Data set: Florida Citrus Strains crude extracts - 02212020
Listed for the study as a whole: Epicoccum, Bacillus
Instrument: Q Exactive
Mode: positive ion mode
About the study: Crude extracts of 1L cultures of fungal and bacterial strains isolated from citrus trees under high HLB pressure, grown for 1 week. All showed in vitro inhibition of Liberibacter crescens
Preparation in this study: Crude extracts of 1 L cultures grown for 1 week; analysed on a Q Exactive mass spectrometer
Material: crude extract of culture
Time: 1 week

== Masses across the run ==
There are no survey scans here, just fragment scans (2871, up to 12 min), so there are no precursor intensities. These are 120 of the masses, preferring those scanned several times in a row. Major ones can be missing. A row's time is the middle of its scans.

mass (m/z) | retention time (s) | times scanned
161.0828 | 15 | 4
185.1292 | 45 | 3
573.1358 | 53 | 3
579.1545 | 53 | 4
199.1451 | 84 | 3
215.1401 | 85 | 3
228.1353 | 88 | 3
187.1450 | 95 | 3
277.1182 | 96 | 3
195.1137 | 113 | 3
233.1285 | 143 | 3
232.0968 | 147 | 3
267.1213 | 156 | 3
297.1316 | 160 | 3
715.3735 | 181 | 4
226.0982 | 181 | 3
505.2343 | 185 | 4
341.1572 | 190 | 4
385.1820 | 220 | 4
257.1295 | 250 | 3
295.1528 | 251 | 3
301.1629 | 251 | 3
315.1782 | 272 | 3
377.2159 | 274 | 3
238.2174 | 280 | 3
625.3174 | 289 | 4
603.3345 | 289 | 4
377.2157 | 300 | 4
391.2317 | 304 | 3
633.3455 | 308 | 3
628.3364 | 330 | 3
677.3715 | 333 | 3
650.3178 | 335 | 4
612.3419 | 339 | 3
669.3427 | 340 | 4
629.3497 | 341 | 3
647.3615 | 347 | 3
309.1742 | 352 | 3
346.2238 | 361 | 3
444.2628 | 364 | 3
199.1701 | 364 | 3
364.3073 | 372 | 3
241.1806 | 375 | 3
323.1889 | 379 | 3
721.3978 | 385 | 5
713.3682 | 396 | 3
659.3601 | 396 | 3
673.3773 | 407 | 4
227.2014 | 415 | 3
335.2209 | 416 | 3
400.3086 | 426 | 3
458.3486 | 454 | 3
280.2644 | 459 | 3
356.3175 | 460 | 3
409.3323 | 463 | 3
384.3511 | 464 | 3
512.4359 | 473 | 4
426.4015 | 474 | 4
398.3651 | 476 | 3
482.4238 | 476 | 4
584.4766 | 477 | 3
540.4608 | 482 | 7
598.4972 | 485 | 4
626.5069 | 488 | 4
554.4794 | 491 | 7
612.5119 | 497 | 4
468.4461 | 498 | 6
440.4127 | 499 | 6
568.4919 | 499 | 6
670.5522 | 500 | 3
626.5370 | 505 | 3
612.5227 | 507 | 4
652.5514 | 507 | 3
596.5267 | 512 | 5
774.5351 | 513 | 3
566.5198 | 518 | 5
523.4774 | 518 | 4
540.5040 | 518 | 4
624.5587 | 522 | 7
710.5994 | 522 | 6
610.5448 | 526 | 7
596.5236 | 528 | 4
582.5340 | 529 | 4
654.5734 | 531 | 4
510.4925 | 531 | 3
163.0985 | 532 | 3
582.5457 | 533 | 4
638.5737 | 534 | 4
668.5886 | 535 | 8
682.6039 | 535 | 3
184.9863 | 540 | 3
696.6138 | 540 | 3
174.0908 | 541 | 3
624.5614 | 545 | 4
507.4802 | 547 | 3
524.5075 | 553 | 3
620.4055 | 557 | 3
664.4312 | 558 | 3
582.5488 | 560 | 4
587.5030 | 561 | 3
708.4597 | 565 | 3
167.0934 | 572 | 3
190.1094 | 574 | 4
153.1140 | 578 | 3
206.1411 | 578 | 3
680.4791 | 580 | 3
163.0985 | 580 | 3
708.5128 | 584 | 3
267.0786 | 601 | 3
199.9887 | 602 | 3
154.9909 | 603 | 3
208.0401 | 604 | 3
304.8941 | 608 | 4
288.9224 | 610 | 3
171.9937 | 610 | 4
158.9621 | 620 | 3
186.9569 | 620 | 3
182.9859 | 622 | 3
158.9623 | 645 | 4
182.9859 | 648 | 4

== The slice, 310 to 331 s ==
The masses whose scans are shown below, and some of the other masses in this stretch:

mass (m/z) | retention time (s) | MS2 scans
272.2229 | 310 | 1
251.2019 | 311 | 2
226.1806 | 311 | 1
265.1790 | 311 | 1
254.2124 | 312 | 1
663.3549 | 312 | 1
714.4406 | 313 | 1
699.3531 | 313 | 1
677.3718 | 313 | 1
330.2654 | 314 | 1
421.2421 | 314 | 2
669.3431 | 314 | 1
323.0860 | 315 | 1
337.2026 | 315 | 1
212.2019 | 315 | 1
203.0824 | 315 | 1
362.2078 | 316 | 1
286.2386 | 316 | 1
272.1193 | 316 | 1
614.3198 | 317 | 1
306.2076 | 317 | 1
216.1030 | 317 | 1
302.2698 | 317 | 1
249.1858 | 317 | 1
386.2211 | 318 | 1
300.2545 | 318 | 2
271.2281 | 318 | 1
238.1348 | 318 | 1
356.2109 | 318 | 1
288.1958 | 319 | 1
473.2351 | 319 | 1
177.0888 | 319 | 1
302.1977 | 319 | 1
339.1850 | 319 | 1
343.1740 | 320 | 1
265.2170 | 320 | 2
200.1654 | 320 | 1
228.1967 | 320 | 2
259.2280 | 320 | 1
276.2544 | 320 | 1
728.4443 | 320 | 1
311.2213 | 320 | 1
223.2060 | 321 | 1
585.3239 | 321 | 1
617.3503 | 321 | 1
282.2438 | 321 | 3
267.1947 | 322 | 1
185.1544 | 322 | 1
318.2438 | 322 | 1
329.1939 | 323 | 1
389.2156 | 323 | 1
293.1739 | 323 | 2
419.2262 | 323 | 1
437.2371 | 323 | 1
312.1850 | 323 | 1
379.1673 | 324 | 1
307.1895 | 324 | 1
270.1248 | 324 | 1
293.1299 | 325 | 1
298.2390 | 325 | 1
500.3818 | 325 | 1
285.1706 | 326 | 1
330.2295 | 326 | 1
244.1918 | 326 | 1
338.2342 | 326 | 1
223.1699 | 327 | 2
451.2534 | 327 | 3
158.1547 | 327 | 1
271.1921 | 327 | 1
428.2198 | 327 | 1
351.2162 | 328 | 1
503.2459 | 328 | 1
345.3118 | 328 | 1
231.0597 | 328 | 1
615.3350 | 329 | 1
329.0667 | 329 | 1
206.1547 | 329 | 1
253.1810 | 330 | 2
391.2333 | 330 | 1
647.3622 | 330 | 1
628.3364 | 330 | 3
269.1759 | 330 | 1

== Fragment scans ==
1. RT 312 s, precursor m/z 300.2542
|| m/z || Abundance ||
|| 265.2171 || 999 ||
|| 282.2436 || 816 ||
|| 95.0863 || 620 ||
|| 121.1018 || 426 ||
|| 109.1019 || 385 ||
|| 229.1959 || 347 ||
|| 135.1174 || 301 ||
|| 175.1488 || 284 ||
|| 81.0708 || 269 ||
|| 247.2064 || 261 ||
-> The ion is C17H34NO3+. Estimated probability 1.00.
Annotated peaks: 282.2436 C17H32NO2+ loss of H2O | 265.2171 C17H29O2+ loss of H2O + NH3 | 247.2064 C17H27O+ loss of 2 H2O + NH3 | 229.1959 C17H25+ | 135.1174 C10H15+ | 121.1018 C9H13+ | 109.1019 C8H13+ | 95.0863 C7H11+ | 81.0708 C6H9+

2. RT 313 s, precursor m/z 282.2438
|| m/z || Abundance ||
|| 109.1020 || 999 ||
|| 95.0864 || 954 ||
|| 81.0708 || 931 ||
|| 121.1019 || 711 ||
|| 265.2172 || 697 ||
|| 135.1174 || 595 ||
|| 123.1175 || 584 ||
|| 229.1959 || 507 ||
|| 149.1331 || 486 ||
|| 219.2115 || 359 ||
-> The ion is C17H32NO2+. Estimated probability 1.00.
Annotated peaks: 265.2172 C17H29O2+ loss of NH3 | 229.1959 C17H25+ loss of 2 H2O + NH3 | 219.2115 C16H27+ loss of CH5NO2 | 149.1331 C11H17+ | 135.1174 C10H15+ | 123.1175 C9H15+ | 121.1019 C9H13+ | 109.1020 C8H13+ | 95.0864 C7H11+ | 81.0708 C6H9+

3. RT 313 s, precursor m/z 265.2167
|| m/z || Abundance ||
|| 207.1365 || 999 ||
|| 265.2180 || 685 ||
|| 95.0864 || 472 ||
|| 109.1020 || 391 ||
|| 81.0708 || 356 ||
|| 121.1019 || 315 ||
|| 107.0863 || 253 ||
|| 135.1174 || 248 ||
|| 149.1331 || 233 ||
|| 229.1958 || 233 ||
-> The ion is C17H29O2+. Estimated probability 1.00.
Annotated peaks: 265.2180 precursor | 229.1958 C17H25+ loss of 2 H2O | 149.1331 C11H17+ | 135.1174 C10H15+ | 121.1019 C9H13+ | 109.1020 C8H13+ | 107.0863 C8H11+ | 95.0864 C7H11+ | 81.0708 C6H9+

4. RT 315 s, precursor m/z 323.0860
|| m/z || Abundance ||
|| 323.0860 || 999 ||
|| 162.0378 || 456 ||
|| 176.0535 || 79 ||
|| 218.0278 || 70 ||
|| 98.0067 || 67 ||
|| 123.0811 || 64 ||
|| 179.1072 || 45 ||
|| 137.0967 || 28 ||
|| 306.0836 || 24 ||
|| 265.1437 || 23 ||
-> Tentative composition C18H15N2O2S+. Estimated probability 0.59.
Annotated peaks: 323.0860 precursor | 218.0278 C11H8NO2S+ | 176.0535 C10H10NS+ | 162.0378 C9H8NS+ | 98.0067 C4H4NS+

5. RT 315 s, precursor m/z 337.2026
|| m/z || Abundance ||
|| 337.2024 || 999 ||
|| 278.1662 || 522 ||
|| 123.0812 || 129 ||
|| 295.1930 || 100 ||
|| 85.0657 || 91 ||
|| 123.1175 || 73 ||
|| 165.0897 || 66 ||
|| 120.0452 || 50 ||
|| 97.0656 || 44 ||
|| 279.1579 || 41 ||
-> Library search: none. No confident formula. Neutral losses: C2H2O to 295.1930. By mass alone: 123.1175 C9H15+, 123.0812 C8H11O+, 97.0656 C6H9O+, 85.0657 C5H9O+.

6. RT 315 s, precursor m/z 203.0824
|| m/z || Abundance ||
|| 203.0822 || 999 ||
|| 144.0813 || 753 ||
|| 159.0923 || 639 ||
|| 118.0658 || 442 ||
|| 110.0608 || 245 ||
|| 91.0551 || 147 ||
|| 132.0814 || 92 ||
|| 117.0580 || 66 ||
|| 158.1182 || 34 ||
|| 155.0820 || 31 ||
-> The ion is C11H11N2O2+. Estimated probability 0.99.
Annotated peaks: 203.0822 precursor | 159.0923 C10H11N2+ loss of CO2 | 144.0813 C10H10N+ loss of CHNO2 | 132.0814 C9H10N+ loss of C2HNO2 | 118.0658 C8H8N+ loss of C3H3NO2 | 110.0608 C6H8NO+ loss of C5H3NO | 91.0551 C7H7+

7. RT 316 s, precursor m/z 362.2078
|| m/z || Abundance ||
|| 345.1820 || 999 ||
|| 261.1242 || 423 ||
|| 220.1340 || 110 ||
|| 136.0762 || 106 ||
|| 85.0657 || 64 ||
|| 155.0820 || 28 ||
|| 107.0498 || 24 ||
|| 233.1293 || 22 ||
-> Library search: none. Formula candidates: C19H28N3O4+ 0.83; C15H34NNaO5P+ 0.10. Top candidate: [M+H]+ of C19H27N3O4. Under C19H28N3O4+: assigned ions: 345.1820 C19H25N2O4+, 261.1242 C14H17N2O3+, 220.1340 C13H18NO2+, 136.0762 C8H10NO+, 85.0657 C5H9O+. Neutral losses: NH3 to 345.1820.

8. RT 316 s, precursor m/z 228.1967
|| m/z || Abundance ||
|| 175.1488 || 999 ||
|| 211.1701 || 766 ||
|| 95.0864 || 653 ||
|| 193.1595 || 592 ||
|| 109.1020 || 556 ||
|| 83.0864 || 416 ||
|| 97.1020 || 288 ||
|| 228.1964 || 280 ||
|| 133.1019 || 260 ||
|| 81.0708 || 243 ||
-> The ion is C13H26NO2+. Estimated probability 1.00. Class: Fatty Acyls.
Annotated peaks: 228.1964 precursor | 211.1701 C13H23O2+ loss of NH3 | 193.1595 C13H21O+ loss of H2O + NH3 | 175.1488 C13H19+ loss of 2 H2O + NH3 | 133.1019 C10H13+ | 109.1020 C8H13+ | 97.1020 C7H13+ | 95.0864 C7H11+ | 83.0864 C6H11+ | 81.0708 C6H9+

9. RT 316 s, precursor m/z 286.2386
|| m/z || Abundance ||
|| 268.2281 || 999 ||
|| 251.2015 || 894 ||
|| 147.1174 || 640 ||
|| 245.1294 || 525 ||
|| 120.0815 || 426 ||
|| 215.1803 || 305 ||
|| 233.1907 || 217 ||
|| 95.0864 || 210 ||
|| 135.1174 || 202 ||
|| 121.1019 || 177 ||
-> The ion is C16H32NO3+. Estimated probability 0.98.
Annotated peaks: 268.2281 C16H30NO2+ loss of H2O | 251.2015 C16H27O2+ loss of H2O + NH3 | 233.1907 C16H25O+ loss of 2 H2O + NH3 | 215.1803 C16H23+ | 147.1174 C11H15+ | 135.1174 C10H15+ | 121.1019 C9H13+ | 95.0864 C7H11+

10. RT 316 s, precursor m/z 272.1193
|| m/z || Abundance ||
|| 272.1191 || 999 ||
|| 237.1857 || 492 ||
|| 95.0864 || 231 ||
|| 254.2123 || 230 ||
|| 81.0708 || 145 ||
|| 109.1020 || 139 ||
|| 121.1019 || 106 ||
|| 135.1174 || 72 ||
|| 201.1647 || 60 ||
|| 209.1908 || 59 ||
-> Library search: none. No confident formula. By mass alone: 81.0708 C6H9+.

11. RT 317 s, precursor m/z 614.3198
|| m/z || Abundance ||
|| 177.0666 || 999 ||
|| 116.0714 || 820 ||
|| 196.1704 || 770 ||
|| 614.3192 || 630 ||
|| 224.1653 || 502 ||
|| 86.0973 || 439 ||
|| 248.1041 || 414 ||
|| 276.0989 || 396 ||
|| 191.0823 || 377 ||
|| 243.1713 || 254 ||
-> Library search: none. No confident formula. By mass alone: 116.0714 C5H10NO2+, 86.0973 C5H12N+. Possible markers: 86.0973 (leucine or isoleucine immonium).

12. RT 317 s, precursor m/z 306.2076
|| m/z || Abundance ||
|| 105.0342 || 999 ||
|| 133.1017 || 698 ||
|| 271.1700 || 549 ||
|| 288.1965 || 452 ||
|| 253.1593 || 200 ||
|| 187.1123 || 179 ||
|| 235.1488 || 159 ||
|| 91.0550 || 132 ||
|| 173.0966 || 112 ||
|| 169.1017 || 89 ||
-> The ion is C18H28NO3+. Estimated probability 0.98.
Annotated peaks: 288.1965 C18H26NO2+ loss of H2O | 271.1700 C18H23O2+ loss of H2O + NH3 | 253.1593 C18H21O+ loss of 2 H2O + NH3 | 235.1488 C18H19+ | 187.1123 C13H15O+ | 173.0966 C12H13O+ | 133.1017 C10H13+ | 105.0342 C7H5O+ | 91.0550 C7H7+

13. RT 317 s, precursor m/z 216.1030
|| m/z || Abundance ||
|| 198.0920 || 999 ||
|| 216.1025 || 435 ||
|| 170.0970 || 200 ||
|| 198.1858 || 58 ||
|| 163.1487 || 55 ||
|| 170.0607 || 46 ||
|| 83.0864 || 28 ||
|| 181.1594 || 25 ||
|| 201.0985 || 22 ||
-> Likely formula C13H13NO2 ([M+H]+, ion C13H14NO2+). Estimated probability 0.97.
Annotated peaks: 216.1025 precursor | 198.0920 C13H12NO+ loss of H2O | 170.0970 C12H12N+ loss of CH2O2 | 170.0607 C11H8NO+ loss of C2H6O

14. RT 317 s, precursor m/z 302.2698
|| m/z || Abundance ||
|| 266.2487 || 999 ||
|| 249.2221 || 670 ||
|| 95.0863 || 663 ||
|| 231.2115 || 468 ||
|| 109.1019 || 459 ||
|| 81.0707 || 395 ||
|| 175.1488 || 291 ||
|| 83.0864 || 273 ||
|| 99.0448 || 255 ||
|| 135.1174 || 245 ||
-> The ion is C17H36NO3+. Estimated probability 0.93.
Annotated peaks: 266.2487 C17H32NO+ loss of 2 H2O | 249.2221 C17H29O+ loss of 2 H2O + NH3 | 231.2115 C17H27+ | 135.1174 C10H15+ | 109.1019 C8H13+ | 99.0448 C5H7O2+ | 95.0863 C7H11+ | 83.0864 C6H11+ | 81.0707 C6H9+

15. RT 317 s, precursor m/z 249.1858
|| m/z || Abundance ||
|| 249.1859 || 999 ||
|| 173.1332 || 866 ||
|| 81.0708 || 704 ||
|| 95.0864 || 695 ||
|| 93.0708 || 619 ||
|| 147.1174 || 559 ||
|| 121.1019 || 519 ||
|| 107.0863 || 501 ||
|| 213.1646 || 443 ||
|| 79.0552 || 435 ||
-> The ion is C16H25O2+. Estimated probability 1.00.
Annotated peaks: 249.1859 precursor | 213.1646 C16H21+ loss of 2 H2O | 173.1332 C13H17+ loss of C3H8O2 | 147.1174 C11H15+ | 121.1019 C9H13+ | 107.0863 C8H11+ | 95.0864 C7H11+ | 93.0708 C7H9+ | 81.0708 C6H9+ | 79.0552 C6H7+

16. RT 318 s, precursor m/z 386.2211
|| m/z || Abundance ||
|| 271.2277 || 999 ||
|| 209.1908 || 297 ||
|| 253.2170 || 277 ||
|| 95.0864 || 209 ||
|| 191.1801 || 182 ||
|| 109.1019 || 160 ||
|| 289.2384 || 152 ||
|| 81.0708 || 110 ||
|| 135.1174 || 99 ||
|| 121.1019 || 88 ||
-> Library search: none. No confident formula. By mass alone: 135.1174 C10H15+, 121.1019 C9H13+, 109.1019 C8H13+, 95.0864 C7H11+, 81.0708 C6H9+.

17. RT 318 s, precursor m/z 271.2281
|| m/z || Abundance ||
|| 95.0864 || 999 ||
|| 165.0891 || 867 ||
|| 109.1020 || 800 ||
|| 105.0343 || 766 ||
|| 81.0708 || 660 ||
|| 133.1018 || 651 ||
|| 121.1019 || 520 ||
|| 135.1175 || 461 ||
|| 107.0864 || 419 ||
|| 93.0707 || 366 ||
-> Tentative composition C16H31O3+. Estimated probability 0.79.
Annotated peaks: 135.1175 C10H15+ | 133.1018 C10H13+ | 121.1019 C9H13+ | 109.1020 C8H13+ | 107.0864 C8H11+ | 95.0864 C7H11+ | 93.0707 C7H9+ | 81.0708 C6H9+

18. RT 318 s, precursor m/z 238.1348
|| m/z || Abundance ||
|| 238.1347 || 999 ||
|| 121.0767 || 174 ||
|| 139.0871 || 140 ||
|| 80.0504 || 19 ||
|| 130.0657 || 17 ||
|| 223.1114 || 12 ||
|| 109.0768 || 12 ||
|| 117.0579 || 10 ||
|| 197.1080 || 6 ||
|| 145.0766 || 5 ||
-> Likely formula C15H15N3 ([M+H]+, ion C15H16N3+). Estimated probability 1.00. Class: Indoles and derivatives.
Annotated peaks: 238.1347 precursor | 130.0657 C9H8N+ | 121.0767 C7H9N2+ | 109.0768 C6H9N2+ | 80.0504 C5H6N+
Ranked candidates for C15H15N3 [M+H]+: 0.08 Cc1cnc(Cc2c[nH]c3ccccc23)c(C)n1 (in silico) | 0.07 Cc1cnc(C)c(Cc2c[nH]c3ccccc23)n1 (in silico) | 0.85 other

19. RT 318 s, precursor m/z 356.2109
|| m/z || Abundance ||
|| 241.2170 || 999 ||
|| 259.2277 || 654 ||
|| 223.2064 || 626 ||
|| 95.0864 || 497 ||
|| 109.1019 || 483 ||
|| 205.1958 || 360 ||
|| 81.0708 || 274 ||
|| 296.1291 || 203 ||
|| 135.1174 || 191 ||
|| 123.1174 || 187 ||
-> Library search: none. Formula candidates: C18H31ClN3O2+ 0.12. By mass alone: 135.1174 C10H15+, 123.1174 C9H15+, 109.1019 C8H13+, 95.0864 C7H11+, 81.0708 C6H9+.

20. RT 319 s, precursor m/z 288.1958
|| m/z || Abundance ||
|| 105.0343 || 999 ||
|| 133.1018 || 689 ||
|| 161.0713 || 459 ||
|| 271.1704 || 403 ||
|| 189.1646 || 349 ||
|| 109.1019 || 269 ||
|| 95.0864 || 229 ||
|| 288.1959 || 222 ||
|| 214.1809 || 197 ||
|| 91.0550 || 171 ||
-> Tentative composition C18H26NO2+. This ion alone may not settle the call. Estimated probability 0.65.
Annotated peaks: 288.1959 precursor | 271.1704 C18H23O2+ loss of NH3 | 189.1646 C14H21+ loss of C4H5NO2 | 133.1018 C10H13+ | 109.1019 C8H13+ | 105.0343 C7H5O+ | 95.0864 C7H11+ | 91.0550 C7H7+

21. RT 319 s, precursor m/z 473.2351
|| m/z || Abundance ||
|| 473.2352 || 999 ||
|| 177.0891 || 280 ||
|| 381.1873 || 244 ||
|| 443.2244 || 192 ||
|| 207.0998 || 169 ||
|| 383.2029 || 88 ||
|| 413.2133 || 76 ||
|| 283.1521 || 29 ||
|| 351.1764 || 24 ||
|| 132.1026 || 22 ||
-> Tentative composition C17H34N6NaO8+. Estimated probability 0.67.
Annotated peaks: 473.2352 precursor | 443.2244 C16H32N6NaO7+ loss of CH2O | 413.2133 C15H30N6NaO6+ loss of C2H4O2 | 383.2029 C14H28N6NaO5+ loss of C3H6O3 | 381.1873 C14H26N6NaO5+ loss of C3H8O3 | 132.1026 C6H14NO2+

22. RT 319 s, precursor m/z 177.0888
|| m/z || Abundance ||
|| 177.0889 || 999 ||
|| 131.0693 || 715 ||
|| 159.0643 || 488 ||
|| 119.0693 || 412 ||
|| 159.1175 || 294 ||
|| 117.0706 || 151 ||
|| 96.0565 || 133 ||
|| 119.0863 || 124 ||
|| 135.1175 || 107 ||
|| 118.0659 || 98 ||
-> Tentative composition C7H9N6+. May be an in-source fragment. Some main peaks are unassigned, so the spectrum may be mixed.

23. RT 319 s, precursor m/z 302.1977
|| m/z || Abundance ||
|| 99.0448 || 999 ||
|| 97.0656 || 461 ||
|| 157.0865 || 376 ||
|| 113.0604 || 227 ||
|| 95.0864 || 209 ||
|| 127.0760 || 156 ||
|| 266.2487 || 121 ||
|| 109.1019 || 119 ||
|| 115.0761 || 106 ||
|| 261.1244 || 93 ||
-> Likely formula C15H24O5 ([M+NH4]+, ion C15H28NO5+). Estimated probability 0.86.
Annotated peaks: 157.0865 C8H13O3+ | 127.0760 C7H11O2+ | 115.0761 C6H11O2+ | 113.0604 C6H9O2+ | 109.1019 C8H13+ | 99.0448 C5H7O2+ | 97.0656 C6H9O+ | 95.0864 C7H11+

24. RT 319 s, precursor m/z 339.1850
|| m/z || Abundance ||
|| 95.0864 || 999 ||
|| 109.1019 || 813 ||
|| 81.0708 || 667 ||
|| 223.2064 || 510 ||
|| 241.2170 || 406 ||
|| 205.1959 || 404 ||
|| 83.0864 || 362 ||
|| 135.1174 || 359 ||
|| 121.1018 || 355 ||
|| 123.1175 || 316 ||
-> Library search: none. Formula candidates: C15H31O6S+ 0.26. By mass alone: 135.1174 C10H15+, 123.1175 C9H15+, 121.1018 C9H13+, 109.1019 C8H13+, 95.0864 C7H11+, 83.0864 C6H11+, 81.0708 C6H9+.

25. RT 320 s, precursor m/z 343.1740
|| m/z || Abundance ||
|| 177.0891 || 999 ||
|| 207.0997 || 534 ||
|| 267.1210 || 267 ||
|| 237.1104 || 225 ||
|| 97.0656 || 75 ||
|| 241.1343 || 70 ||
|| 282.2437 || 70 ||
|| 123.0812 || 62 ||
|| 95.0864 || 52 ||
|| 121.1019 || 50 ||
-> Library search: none. Formula candidates: C15H28NaO7+ 0.11. By mass alone: 123.0812 C8H11O+, 97.0656 C6H9O+, 95.0864 C7H11+.

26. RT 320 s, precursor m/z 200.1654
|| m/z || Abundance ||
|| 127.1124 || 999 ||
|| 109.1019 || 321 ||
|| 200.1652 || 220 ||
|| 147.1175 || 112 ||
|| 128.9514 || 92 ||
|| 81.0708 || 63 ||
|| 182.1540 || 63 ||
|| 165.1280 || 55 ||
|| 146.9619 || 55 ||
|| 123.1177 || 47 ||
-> The ion is C11H22NO2+. Estimated probability 0.97.
Annotated peaks: 200.1652 precursor | 182.1540 C11H20NO+ loss of H2O | 165.1280 C11H17O+ loss of H2O + NH3 | 147.1175 C11H15+ loss of 2 H2O + NH3 | 127.1124 C8H15O+ loss of C3H7NO | 123.1177 C9H15+ loss of C2H7NO2 | 109.1019 C8H13+ loss of C3H9NO2 | 81.0708 C6H9+

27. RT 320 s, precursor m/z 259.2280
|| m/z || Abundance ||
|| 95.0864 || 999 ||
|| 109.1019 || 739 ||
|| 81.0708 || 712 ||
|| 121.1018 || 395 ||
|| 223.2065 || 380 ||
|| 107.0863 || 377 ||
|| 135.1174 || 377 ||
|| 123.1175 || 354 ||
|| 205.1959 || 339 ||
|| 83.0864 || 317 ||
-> The ion is C15H31O3+. Estimated probability 1.00.
Annotated peaks: 223.2065 C15H27O+ loss of 2 H2O | 205.1959 C15H25+ loss of 3 H2O | 135.1174 C10H15+ | 123.1175 C9H15+ | 121.1018 C9H13+ | 109.1019 C8H13+ | 107.0863 C8H11+ | 95.0864 C7H11+ | 83.0864 C6H11+ | 81.0708 C6H9+

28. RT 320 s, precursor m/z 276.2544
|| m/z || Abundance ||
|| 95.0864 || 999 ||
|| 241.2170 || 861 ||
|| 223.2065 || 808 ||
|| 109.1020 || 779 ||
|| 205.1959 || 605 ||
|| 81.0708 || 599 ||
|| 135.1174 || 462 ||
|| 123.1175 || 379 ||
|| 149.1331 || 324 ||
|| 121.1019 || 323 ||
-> Tentative composition C15H34NO3+. Estimated probability 0.89.
Annotated peaks: 241.2170 C15H29O2+ loss of H2O + NH3 | 223.2065 C15H27O+ loss of 2 H2O + NH3 | 205.1959 C15H25+ | 149.1331 C11H17+ | 135.1174 C10H15+ | 123.1175 C9H15+ | 121.1019 C9H13+ | 109.1020 C8H13+ | 95.0864 C7H11+ | 81.0708 C6H9+

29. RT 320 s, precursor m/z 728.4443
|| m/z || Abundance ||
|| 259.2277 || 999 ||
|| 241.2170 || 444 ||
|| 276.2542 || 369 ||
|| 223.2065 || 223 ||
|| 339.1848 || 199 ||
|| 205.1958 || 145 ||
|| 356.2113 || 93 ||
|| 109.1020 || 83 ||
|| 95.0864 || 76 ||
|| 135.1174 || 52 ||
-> Tentative composition C34H66NO15+. A better scan would help confirm this. Estimated probability 0.71.
Annotated peaks: 339.1848 C21H25NO3+• | 276.2542 C15H34NO3+ | 259.2277 C15H31O3+ | 241.2170 C15H29O2+ | 223.2065 C15H27O+ | 205.1958 C15H25+ | 135.1174 C10H15+ | 109.1020 C8H13+ | 95.0864 C7H11+

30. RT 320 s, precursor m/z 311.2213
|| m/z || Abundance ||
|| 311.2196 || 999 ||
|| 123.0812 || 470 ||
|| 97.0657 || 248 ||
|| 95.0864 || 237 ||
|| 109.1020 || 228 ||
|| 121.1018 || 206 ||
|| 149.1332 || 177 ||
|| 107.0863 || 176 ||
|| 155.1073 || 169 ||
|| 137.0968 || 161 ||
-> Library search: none. No confident formula. By mass alone: 155.1073 C9H15O2+, 149.1332 C11H17+, 137.0968 C9H13O+, 123.0812 C8H11O+, 121.1018 C9H13+, 109.1020 C8H13+, 107.0863 C8H11+, 97.0657 C6H9O+, 95.0864 C7H11+.

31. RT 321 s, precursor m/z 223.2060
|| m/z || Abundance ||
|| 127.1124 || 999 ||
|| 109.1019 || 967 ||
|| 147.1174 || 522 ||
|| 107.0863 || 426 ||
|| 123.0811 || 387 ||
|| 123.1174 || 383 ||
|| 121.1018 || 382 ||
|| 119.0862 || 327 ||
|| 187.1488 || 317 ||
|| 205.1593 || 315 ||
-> The ion is C15H27O+. Estimated probability 1.00.
Annotated peaks: 127.1124 C8H15O+ loss of C7H12 | 123.1174 C9H15+ | 123.0811 C8H11O+ | 121.1018 C9H13+ | 119.0862 C9H11+ | 109.1019 C8H13+ | 107.0863 C8H11+

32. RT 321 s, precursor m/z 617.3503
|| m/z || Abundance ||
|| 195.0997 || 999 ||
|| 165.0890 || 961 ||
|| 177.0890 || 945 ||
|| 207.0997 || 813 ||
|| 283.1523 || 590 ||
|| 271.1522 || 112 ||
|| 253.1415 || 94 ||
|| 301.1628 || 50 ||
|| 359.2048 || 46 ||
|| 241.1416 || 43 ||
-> Tentative composition C23H45N12O8+. Estimated probability 0.60.
Annotated peaks: 359.2048 C14H27N6O5+ | 207.0997 C8H11N6O+ | 195.0997 C7H11N6O+ | 177.0890 C7H9N6+ | 165.0890 C6H9N6+
Ranked candidates for C23H44N12O8 [M+H]+: 0.21 COCN(COC)c1nc(NCNc2nc(N(COC)COC)nc(N(COC)COC)n2)nc(N(COC)COC)n1 | 0.79 other

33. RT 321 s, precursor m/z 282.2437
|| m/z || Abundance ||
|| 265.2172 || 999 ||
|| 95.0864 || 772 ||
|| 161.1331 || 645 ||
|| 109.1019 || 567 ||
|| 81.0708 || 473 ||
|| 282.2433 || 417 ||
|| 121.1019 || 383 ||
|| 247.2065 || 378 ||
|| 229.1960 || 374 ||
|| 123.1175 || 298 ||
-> The ion is C17H32NO2+. Estimated probability 1.00.
Annotated peaks: 282.2433 precursor | 265.2172 C17H29O2+ loss of NH3 | 247.2065 C17H27O+ loss of H2O + NH3 | 229.1960 C17H25+ loss of 2 H2O + NH3 | 123.1175 C9H15+ | 121.1019 C9H13+ | 109.1019 C8H13+ | 95.0864 C7H11+ | 81.0708 C6H9+

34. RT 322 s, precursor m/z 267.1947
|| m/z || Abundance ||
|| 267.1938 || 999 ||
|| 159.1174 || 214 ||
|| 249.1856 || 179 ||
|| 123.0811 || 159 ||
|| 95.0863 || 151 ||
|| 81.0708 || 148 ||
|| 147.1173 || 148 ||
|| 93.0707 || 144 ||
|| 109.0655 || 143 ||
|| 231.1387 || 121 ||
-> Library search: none. No confident formula. By mass alone: 147.1173 C11H15+, 123.0811 C8H11O+, 109.0655 C7H9O+, 95.0863 C7H11+, 93.0707 C7H9+, 81.0708 C6H9+.

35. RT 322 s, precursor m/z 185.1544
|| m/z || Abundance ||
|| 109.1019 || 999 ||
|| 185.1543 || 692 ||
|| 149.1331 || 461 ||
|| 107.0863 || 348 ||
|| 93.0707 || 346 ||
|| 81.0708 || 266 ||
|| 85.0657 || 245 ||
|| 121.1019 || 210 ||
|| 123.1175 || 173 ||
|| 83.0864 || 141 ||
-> Likely formula C11H20O2 ([M+H]+, ion C11H21O2+). Estimated probability 0.90.
Annotated peaks: 185.1543 precursor | 149.1331 C11H17+ loss of 2 H2O | 123.1175 C9H15+ loss of C2H6O2 | 121.1019 C9H13+ | 109.1019 C8H13+ loss of C3H8O2 | 107.0863 C8H11+ | 93.0707 C7H9+ | 85.0657 C5H9O+ | 83.0864 C6H11+ | 81.0708 C6H9+

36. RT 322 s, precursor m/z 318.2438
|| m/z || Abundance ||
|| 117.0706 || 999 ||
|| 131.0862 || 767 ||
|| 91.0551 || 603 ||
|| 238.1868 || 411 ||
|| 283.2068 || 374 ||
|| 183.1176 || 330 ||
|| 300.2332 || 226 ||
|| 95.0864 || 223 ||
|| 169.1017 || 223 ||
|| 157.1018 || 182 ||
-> The ion is C20H32NO2+. Estimated probability 0.98.
Annotated peaks: 300.2332 C20H30NO+ loss of H2O | 283.2068 C20H27O+ loss of H2O + NH3 | 169.1017 C13H13+ | 157.1018 C12H13+ | 131.0862 C10H11+ | 117.0706 C9H9+ | 95.0864 C7H11+ | 91.0551 C7H7+

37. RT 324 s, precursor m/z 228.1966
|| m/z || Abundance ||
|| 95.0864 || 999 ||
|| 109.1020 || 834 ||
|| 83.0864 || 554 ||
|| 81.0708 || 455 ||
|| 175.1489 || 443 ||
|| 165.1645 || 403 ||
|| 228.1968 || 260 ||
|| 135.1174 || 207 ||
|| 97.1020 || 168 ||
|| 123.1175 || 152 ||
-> The ion is C13H26NO2+. Estimated probability 1.00. Class: Fatty Acyls.
Annotated peaks: 228.1968 precursor | 175.1489 C13H19+ loss of 2 H2O + NH3 | 165.1645 C12H21+ loss of CH5NO2 | 135.1174 C10H15+ | 123.1175 C9H15+ | 109.1020 C8H13+ | 97.1020 C7H13+ | 95.0864 C7H11+ | 83.0864 C6H11+ | 81.0708 C6H9+

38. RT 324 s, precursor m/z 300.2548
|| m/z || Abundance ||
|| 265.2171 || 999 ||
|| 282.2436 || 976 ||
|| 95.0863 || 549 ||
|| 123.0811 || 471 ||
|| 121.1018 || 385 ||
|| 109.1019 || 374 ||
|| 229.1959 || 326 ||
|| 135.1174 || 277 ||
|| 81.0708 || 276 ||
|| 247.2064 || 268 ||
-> The ion is C17H34NO3+. Estimated probability 1.00.
Annotated peaks: 282.2436 C17H32NO2+ loss of H2O | 265.2171 C17H29O2+ loss of H2O + NH3 | 247.2064 C17H27O+ loss of 2 H2O + NH3 | 229.1959 C17H25+ | 135.1174 C10H15+ | 123.0811 C8H11O+ | 121.1018 C9H13+ | 109.1019 C8H13+ | 95.0863 C7H11+ | 81.0708 C6H9+

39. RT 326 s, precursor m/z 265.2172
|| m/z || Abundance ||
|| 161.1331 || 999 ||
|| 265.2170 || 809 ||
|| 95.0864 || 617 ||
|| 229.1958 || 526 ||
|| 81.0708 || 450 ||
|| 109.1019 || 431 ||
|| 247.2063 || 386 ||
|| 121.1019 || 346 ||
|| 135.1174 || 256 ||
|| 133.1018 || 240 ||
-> The ion is C17H29O2+. Estimated probability 1.00.
Annotated peaks: 265.2170 precursor | 247.2063 C17H27O+ loss of H2O | 229.1958 C17H25+ loss of 2 H2O | 161.1331 C12H17+ | 135.1174 C10H15+ | 133.1018 C10H13+ | 121.1019 C9H13+ | 109.1019 C8H13+ | 95.0864 C7H11+ | 81.0708 C6H9+

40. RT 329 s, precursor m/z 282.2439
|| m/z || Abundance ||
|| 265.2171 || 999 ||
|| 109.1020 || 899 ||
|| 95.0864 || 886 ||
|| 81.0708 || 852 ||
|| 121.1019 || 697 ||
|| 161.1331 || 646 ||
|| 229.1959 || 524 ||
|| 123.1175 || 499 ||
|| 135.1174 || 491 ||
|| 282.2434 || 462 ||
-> The ion is C17H32NO2+. Estimated probability 1.00.
Annotated peaks: 282.2434 precursor | 265.2171 C17H29O2+ loss of NH3 | 229.1959 C17H25+ loss of 2 H2O + NH3 | 135.1174 C10H15+ | 123.1175 C9H15+ | 121.1019 C9H13+ | 109.1020 C8H13+ | 95.0864 C7H11+ | 81.0708 C6H9+

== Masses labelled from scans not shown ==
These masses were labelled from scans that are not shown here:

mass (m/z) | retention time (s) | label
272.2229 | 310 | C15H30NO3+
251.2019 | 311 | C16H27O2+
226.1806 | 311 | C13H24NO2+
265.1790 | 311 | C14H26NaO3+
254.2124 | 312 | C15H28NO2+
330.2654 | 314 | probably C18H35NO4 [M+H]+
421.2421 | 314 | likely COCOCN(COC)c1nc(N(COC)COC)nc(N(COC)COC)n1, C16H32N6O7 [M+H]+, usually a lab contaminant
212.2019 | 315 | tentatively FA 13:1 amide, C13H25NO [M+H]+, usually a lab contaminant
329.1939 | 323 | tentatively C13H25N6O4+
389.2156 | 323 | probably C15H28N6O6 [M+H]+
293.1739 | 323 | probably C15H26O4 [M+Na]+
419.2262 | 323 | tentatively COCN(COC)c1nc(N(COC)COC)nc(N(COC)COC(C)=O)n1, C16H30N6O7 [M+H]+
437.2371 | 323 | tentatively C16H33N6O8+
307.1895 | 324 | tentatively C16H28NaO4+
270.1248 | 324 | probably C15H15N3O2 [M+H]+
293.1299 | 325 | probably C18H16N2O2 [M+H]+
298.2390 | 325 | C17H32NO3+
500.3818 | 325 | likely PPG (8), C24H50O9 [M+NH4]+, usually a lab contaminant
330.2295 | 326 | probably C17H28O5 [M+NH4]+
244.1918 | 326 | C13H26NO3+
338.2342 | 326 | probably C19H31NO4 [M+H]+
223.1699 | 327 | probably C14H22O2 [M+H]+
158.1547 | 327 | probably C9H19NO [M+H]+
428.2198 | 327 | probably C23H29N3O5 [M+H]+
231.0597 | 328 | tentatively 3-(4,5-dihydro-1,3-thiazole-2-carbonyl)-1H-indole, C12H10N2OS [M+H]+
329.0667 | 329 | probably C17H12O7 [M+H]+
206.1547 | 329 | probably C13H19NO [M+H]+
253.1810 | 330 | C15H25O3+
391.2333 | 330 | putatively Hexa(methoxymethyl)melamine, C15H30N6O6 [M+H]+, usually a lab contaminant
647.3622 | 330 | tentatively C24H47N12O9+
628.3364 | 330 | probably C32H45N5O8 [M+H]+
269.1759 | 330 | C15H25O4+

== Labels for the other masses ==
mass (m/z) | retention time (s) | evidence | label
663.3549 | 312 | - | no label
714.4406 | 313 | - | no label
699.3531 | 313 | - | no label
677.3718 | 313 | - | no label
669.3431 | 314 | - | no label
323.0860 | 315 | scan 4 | tentatively C18H15N2O2S+
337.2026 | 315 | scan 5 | no label
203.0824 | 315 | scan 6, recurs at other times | C11H11N2O2+ (perhaps background, or a peak's tail)
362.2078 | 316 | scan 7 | no label
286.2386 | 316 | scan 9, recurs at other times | C16H32NO3+ (perhaps background, or a peak's tail)
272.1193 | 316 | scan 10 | no label
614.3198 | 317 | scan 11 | no label
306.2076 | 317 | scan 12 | C18H28NO3+
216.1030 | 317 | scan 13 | probably C13H13NO2 [M+H]+
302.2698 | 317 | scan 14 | C17H36NO3+
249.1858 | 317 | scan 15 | C16H25O2+
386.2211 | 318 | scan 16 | no label
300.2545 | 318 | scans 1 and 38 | C17H34NO3+
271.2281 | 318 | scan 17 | tentatively C16H31O3+
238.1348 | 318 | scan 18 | probably C15H15N3 [M+H]+
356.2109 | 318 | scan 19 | no label
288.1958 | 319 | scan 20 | tentatively C18H26NO2+
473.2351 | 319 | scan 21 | tentatively C17H34N6NaO8+
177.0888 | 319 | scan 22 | tentatively C7H9N6+ (the spectrum may be mixed)
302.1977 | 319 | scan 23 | probably C15H24O5 [M+NH4]+
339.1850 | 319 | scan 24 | no label
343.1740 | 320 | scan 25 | no label
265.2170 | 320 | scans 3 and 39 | C17H29O2+
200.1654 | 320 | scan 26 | C11H22NO2+
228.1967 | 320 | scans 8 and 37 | C13H26NO2+
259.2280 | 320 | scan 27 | C15H31O3+
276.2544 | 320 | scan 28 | tentatively C15H34NO3+
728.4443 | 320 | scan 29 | tentatively C34H66NO15+
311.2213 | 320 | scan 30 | no label
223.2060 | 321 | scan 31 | C15H27O+
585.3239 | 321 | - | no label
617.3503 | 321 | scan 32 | tentatively C23H45N12O8+
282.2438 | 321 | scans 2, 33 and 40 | C17H32NO2+
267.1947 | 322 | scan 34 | no label
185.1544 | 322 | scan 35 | probably C11H20O2 [M+H]+
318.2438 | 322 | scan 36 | C20H32NO2+
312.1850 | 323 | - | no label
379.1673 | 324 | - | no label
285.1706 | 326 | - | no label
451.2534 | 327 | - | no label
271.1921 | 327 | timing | probably [M+H]+ of the molecule that gives 293.1739 (C15H26O4)
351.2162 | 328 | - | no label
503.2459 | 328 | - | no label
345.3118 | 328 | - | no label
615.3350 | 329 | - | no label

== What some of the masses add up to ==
- At 323 s, 2 masses probably come from one molecule, C15H26O4: 293.1739 [M+Na]+ and 271.1921 [M+H]+.